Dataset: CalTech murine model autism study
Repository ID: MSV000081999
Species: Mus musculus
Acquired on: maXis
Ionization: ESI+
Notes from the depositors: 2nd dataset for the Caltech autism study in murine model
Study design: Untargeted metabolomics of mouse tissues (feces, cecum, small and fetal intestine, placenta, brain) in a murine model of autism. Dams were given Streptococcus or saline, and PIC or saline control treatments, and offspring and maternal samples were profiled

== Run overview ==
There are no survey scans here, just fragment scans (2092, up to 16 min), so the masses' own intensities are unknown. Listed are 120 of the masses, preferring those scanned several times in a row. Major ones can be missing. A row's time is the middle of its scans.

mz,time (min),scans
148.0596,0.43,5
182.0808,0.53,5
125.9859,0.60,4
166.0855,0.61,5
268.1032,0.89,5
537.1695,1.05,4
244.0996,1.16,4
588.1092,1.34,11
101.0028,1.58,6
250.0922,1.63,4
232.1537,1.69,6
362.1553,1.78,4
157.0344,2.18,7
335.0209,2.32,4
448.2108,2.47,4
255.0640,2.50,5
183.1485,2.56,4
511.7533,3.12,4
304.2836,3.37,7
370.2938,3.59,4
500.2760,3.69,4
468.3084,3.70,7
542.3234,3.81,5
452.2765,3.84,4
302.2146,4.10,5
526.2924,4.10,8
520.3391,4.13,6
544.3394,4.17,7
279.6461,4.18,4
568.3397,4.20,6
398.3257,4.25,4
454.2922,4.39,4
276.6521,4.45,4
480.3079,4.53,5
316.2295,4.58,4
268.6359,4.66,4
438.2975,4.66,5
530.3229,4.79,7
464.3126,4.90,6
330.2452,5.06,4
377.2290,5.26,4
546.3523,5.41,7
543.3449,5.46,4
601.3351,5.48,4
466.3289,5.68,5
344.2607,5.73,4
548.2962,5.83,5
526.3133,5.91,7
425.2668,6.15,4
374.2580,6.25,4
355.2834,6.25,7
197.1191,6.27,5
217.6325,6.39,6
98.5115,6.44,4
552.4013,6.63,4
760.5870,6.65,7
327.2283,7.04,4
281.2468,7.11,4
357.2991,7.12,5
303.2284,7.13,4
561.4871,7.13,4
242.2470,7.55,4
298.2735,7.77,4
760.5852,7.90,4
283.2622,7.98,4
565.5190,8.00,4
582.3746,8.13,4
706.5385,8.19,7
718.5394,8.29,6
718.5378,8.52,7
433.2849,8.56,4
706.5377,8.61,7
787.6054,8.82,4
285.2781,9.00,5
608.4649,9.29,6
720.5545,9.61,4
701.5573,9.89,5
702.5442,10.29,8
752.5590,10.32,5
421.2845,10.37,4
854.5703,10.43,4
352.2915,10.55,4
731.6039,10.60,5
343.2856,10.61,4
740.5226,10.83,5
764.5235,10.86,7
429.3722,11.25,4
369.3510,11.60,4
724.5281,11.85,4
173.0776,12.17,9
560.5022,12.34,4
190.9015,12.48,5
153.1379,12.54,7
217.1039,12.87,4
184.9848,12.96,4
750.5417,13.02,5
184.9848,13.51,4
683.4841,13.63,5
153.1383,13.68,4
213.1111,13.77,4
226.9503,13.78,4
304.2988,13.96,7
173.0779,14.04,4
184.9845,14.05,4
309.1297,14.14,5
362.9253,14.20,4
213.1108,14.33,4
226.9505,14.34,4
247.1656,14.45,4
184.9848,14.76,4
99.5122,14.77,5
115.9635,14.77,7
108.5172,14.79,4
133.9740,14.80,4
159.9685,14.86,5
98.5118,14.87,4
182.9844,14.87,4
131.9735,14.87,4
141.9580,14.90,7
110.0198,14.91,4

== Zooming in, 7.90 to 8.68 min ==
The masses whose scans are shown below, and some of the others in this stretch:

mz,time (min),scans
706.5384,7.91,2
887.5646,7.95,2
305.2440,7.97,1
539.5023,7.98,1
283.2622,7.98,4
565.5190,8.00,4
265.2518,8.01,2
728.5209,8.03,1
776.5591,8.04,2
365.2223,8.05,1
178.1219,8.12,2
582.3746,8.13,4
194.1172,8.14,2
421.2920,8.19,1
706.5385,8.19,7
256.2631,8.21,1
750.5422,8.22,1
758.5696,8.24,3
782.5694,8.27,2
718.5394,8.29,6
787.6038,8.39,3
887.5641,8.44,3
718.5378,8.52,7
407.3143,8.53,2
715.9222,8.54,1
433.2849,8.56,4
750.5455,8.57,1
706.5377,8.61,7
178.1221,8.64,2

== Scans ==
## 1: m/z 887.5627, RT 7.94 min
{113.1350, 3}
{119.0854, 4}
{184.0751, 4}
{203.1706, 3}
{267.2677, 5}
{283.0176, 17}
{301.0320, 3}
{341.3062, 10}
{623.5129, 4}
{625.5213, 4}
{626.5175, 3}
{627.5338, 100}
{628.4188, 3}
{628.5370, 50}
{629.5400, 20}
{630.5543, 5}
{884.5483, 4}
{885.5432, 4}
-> Likely the lipid PI 38:4 (C47H83O13P, [M+H]+). A better scan would help confirm this. Estimated probability 0.70.
Peak formulas, by exact mass:
119.0854 C9H11+
267.2677 C18H35O+
627.5338 C41H71O4+

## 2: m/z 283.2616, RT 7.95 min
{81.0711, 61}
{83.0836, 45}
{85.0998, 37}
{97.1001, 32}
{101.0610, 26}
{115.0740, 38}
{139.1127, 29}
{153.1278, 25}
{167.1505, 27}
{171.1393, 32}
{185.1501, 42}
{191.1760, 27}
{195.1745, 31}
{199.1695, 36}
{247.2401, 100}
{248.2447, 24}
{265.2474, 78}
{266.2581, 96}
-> Ion formula C18H35O2+; adduct and structure open. A better scan would help confirm this.

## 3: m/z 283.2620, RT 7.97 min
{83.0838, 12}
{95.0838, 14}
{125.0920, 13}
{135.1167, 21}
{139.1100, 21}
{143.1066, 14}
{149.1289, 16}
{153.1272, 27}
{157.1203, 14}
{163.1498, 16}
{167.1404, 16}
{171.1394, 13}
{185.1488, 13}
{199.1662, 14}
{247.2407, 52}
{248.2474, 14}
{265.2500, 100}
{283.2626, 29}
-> Ion formula C18H35O2+; adduct and structure open. A better scan would help confirm this.

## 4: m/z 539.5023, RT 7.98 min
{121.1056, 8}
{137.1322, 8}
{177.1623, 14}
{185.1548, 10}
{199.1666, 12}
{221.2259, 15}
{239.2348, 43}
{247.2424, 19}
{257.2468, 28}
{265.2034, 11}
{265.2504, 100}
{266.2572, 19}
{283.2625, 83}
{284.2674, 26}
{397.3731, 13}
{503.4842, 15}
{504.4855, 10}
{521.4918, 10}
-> Ion formula C34H67O4+; adduct and structure open. Estimated probability 1.00.
Peak formulas, by exact mass:
137.1322 C10H17+
177.1623 C13H21+
221.2259 C16H29+
239.2348 C16H31O+
257.2468 C16H33O2+
265.2504 C18H33O+
283.2625 C18H35O2+
521.4918 C34H65O3+

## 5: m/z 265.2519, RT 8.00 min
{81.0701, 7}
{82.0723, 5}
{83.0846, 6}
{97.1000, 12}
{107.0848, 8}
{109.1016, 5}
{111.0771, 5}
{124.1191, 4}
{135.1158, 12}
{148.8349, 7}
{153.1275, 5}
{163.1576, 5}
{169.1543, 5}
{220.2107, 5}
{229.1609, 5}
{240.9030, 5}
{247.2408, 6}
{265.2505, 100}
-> Ion formula C18H33O+; adduct and structure open.

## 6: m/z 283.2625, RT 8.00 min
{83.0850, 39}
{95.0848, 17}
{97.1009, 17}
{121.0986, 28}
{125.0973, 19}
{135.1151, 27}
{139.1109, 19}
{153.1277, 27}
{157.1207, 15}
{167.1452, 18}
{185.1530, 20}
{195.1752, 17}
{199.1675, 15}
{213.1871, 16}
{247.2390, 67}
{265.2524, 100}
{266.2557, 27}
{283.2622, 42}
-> Ion formula C18H35O2+; adduct and structure open. A better scan would help confirm this. Estimated probability 0.96.
Peak formulas, by exact mass:
83.0850 C6H11+
95.0848 C7H11+
97.1009 C7H13+
139.1109 C9H15O+
153.1277 C10H17O+
157.1207 C9H17O2+
185.1530 C11H21O2+
199.1675 C12H23O2+
265.2524 C18H33O+
283.2622 precursor

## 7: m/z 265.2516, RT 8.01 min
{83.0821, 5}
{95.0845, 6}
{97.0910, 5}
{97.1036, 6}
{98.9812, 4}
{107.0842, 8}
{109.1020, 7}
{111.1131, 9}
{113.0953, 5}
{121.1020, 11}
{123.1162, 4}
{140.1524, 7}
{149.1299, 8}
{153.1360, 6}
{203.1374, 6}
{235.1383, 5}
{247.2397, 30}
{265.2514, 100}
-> Ion C18H33O+, likely [M+H-H2O]+ of C18H34O2; structure open.

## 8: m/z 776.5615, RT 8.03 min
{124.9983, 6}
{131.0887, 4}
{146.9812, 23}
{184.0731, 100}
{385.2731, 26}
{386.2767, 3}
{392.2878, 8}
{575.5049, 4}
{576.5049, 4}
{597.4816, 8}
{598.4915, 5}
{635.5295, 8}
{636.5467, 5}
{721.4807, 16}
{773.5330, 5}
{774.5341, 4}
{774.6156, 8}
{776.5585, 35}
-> Tentative composition C45H79NO7P+. Estimated probability 0.63.
Peak formulas, by exact mass:
124.9983 C2H6O4P+
184.0731 C5H15NO4P+
385.2731 C25H37O3+
597.4816 C32H70O7P+
598.4915 C35H69NO4P+
636.5467 C39H75NO3P+
776.5585 precursor

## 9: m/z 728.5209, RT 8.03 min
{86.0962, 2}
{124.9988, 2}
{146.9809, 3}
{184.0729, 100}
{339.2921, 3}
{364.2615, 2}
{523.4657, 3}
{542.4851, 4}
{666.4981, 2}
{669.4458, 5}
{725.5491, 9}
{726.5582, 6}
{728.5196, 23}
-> [M+H]+ of PC 32:3, C40H74NO8P. Estimated probability 0.92.
Peak formulas, by exact mass:
184.0729 C5H15NO4P+
669.4458 C37H66O8P+
728.5196 precursor

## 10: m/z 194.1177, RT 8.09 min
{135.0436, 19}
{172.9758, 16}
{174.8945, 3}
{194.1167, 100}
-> Tentative composition C11H16NO2+.

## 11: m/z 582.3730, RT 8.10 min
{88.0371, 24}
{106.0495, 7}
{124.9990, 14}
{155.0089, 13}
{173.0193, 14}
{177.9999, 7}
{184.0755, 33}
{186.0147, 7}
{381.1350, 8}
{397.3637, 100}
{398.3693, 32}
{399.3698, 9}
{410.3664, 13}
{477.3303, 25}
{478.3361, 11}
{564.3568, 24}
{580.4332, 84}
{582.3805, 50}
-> Tentative composition C28H57NO9P+. A better scan would help confirm this.

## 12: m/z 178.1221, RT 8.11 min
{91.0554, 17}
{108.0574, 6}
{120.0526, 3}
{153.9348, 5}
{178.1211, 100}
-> Tentative composition C11H16NO+.

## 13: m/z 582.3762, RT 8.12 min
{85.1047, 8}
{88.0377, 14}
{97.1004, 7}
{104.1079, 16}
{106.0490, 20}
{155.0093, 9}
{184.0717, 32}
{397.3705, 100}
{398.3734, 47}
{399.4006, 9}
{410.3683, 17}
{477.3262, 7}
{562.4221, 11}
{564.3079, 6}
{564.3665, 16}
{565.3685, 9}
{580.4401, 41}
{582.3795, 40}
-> Tentative composition C28H57NO9P+. A better scan would help confirm this.

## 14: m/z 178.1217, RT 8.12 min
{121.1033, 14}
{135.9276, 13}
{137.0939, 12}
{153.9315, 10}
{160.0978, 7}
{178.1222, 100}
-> Ion formula C11H16NO+; adduct and structure open. A better scan would help confirm this.

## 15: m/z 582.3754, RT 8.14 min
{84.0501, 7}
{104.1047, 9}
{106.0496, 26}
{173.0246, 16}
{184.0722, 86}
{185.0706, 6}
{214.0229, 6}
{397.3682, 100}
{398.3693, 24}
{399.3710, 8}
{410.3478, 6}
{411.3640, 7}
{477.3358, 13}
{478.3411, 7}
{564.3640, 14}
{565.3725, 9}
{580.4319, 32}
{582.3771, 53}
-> Tentative composition C28H57NO9P+. A better scan would help confirm this.

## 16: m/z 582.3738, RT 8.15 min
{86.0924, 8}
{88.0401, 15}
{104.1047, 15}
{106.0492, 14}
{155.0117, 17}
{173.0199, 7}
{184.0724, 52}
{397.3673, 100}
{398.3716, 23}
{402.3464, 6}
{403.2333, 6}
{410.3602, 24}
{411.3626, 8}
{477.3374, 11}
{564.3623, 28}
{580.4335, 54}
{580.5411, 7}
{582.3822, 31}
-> A weak lead: LPS 22:0, C28H56NO9P, [M+H]+. Estimated probability 0.69.
Peak formulas, by exact mass:
106.0492 C3H8NO3+
173.0199 C3H10O6P+
184.0724 C5H15NO4P+
397.3673 C25H49O3+
410.3602 C25H48NO3+
564.3623 C28H55NO8P+

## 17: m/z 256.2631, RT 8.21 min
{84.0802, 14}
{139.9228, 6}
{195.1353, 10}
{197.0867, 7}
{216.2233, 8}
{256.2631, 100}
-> Ion formula C16H34NO+; adduct and structure open.

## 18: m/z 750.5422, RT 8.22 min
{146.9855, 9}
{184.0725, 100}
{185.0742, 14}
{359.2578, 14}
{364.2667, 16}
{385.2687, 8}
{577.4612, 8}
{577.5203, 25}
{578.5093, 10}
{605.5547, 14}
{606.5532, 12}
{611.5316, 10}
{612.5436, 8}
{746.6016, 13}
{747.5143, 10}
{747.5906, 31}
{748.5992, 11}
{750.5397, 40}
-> Tentative composition C43H77NO7P+. Estimated probability 0.75.
Peak formulas, by exact mass:
184.0725 C5H15NO4P+
359.2578 C23H35O3+
385.2687 C18H42O6P+
577.5203 C40H67NO+•
578.5093 C36H68NO4+
750.5397 precursor

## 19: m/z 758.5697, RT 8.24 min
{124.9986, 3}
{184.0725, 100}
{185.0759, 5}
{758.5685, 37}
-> A weak lead: PC 34:2, C42H80NO8P, [M+H]+. Estimated probability 0.54.
Peak formulas, by exact mass:
184.0725 C5H15NO4P+
758.5685 precursor

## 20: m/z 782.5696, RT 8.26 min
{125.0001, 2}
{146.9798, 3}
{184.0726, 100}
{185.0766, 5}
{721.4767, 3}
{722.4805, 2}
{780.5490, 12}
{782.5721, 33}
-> Tentative composition C44H81NO8P+. Estimated probability 0.70.
Peak formulas, by exact mass:
184.0726 C5H15NO4P+
782.5721 precursor

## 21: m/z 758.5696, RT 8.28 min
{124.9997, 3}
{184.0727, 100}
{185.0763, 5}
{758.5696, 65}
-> A weak lead: PC 34:2, C42H80NO8P, [M+H]+. Estimated probability 0.54.
Peak formulas, by exact mass:
184.0727 C5H15NO4P+
758.5696 precursor

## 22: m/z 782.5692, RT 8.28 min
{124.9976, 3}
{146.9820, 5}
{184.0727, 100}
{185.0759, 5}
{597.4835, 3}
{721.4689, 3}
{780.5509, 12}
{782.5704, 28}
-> Tentative composition C44H81NO8P+. Estimated probability 0.70. Class: Glycerophospholipids.
Peak formulas, by exact mass:
184.0727 C5H15NO4P+
782.5704 precursor

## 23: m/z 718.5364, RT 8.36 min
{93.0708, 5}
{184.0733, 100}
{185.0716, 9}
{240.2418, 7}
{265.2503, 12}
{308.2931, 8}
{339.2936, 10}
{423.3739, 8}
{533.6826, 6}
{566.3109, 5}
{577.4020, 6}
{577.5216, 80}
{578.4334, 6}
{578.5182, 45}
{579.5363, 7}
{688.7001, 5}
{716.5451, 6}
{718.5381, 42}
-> Ion formula C39H77NO8P+; adduct and structure open. Estimated probability 0.98. Class: Glycerophospholipids. A better scan would help confirm this.
Peak formulas, by exact mass:
184.0733 C5H15NO4P+
265.2503 C18H33O+
308.2931 C20H38NO+
718.5381 precursor

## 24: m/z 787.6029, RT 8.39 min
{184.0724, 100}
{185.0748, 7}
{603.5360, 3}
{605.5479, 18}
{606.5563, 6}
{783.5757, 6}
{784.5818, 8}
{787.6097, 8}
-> Ion formula C44H85NO8P+; adduct and structure open. What was isolated is the M+1 isotope of that ion. Estimated probability 0.96.

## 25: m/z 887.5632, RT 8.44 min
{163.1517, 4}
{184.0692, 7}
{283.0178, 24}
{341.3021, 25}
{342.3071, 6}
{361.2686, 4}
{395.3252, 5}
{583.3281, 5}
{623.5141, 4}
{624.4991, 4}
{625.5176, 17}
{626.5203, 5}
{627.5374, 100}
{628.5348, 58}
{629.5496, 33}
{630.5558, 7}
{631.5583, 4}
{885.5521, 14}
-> Ion formula C47H84O13P+; adduct and structure open.

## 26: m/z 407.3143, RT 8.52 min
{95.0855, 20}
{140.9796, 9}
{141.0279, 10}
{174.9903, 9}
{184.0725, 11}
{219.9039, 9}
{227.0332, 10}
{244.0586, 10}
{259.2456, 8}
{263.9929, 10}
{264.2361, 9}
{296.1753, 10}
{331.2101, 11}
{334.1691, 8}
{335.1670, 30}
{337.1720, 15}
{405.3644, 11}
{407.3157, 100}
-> Fragments with one fitting formula: 95.0855 C7H11+. No confident formula. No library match.

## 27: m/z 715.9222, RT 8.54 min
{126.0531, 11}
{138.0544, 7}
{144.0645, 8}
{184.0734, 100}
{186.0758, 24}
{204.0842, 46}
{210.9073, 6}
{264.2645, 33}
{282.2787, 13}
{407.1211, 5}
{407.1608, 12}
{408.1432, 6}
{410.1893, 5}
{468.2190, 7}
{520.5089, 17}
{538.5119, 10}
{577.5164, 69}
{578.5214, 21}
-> Fragments with one fitting formula: 144.0645 C6H10NO3+, 138.0544 C7H8NO2+. No confident formula. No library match.

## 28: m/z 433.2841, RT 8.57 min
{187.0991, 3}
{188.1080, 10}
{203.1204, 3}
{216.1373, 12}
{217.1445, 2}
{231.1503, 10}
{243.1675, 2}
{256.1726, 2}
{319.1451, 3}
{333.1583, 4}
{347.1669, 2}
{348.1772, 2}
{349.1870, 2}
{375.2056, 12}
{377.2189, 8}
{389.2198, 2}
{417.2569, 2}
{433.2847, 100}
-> Tentative composition C28H37N2O2+. A better scan would help confirm this.

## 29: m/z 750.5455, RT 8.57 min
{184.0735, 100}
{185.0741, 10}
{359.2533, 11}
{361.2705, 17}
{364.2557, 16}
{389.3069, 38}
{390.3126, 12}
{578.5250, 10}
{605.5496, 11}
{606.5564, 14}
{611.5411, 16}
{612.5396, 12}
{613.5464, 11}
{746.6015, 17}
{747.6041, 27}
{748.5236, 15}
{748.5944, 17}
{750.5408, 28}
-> Tentative composition C43H77NO7P+. A better scan would help confirm this. Estimated probability 0.64.
Peak formulas, by exact mass:
184.0735 C5H15NO4P+
361.2705 C23H37O3+
389.3069 C28H39N+•
605.5496 C39H73O4+
606.5564 C42H72NO+
750.5408 precursor

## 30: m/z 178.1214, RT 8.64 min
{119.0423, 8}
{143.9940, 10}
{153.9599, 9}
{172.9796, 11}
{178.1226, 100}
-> Tentative composition C11H16NO+. A better scan would help confirm this.

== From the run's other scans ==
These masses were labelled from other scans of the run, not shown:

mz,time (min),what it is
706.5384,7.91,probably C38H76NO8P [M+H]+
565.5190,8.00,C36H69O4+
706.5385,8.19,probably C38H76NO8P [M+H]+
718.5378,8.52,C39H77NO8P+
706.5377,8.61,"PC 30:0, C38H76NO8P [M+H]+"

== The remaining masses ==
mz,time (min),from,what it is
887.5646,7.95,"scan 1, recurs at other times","likely PI 38:4, C47H83O13P [M+H]+ (perhaps background, or a peak's tail)"
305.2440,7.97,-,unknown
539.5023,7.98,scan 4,C34H67O4+
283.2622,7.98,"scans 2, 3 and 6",probably C18H35O2+
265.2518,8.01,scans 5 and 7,probably C18H34O2 [M+H-H2O]+
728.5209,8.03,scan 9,"PC 32:3, C40H74NO8P [M+H]+"
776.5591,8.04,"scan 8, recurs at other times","tentatively C45H79NO7P+ (perhaps background, or a peak's tail)"
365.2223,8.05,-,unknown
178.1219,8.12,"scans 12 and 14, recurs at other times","tentatively C11H16NO+ (perhaps background, or a peak's tail)"
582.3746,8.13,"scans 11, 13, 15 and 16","tentatively LPS 22:0, C28H56NO9P [M+H]+"
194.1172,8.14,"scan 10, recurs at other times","tentatively C11H16NO2+ (perhaps background, or a peak's tail)"
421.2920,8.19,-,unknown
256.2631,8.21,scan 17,probably C16H34NO+
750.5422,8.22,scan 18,tentatively C43H77NO7P+
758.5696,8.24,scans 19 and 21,"tentatively PC 34:2, C42H80NO8P [M+H]+"
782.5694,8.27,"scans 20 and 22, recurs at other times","tentatively C44H81NO8P+ (perhaps background, or a peak's tail)"
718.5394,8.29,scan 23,probably C39H77NO8P+
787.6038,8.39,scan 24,perhaps an isotope peak of C44H85NO8P+
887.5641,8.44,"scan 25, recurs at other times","probably C47H84O13P+ (perhaps background, or a peak's tail)"
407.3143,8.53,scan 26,unknown
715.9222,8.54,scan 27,unknown
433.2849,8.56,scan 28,tentatively C28H37N2O2+
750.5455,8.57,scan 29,tentatively C43H77NO7P+
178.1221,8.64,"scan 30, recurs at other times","tentatively C11H16NO+ (perhaps background, or a peak's tail)"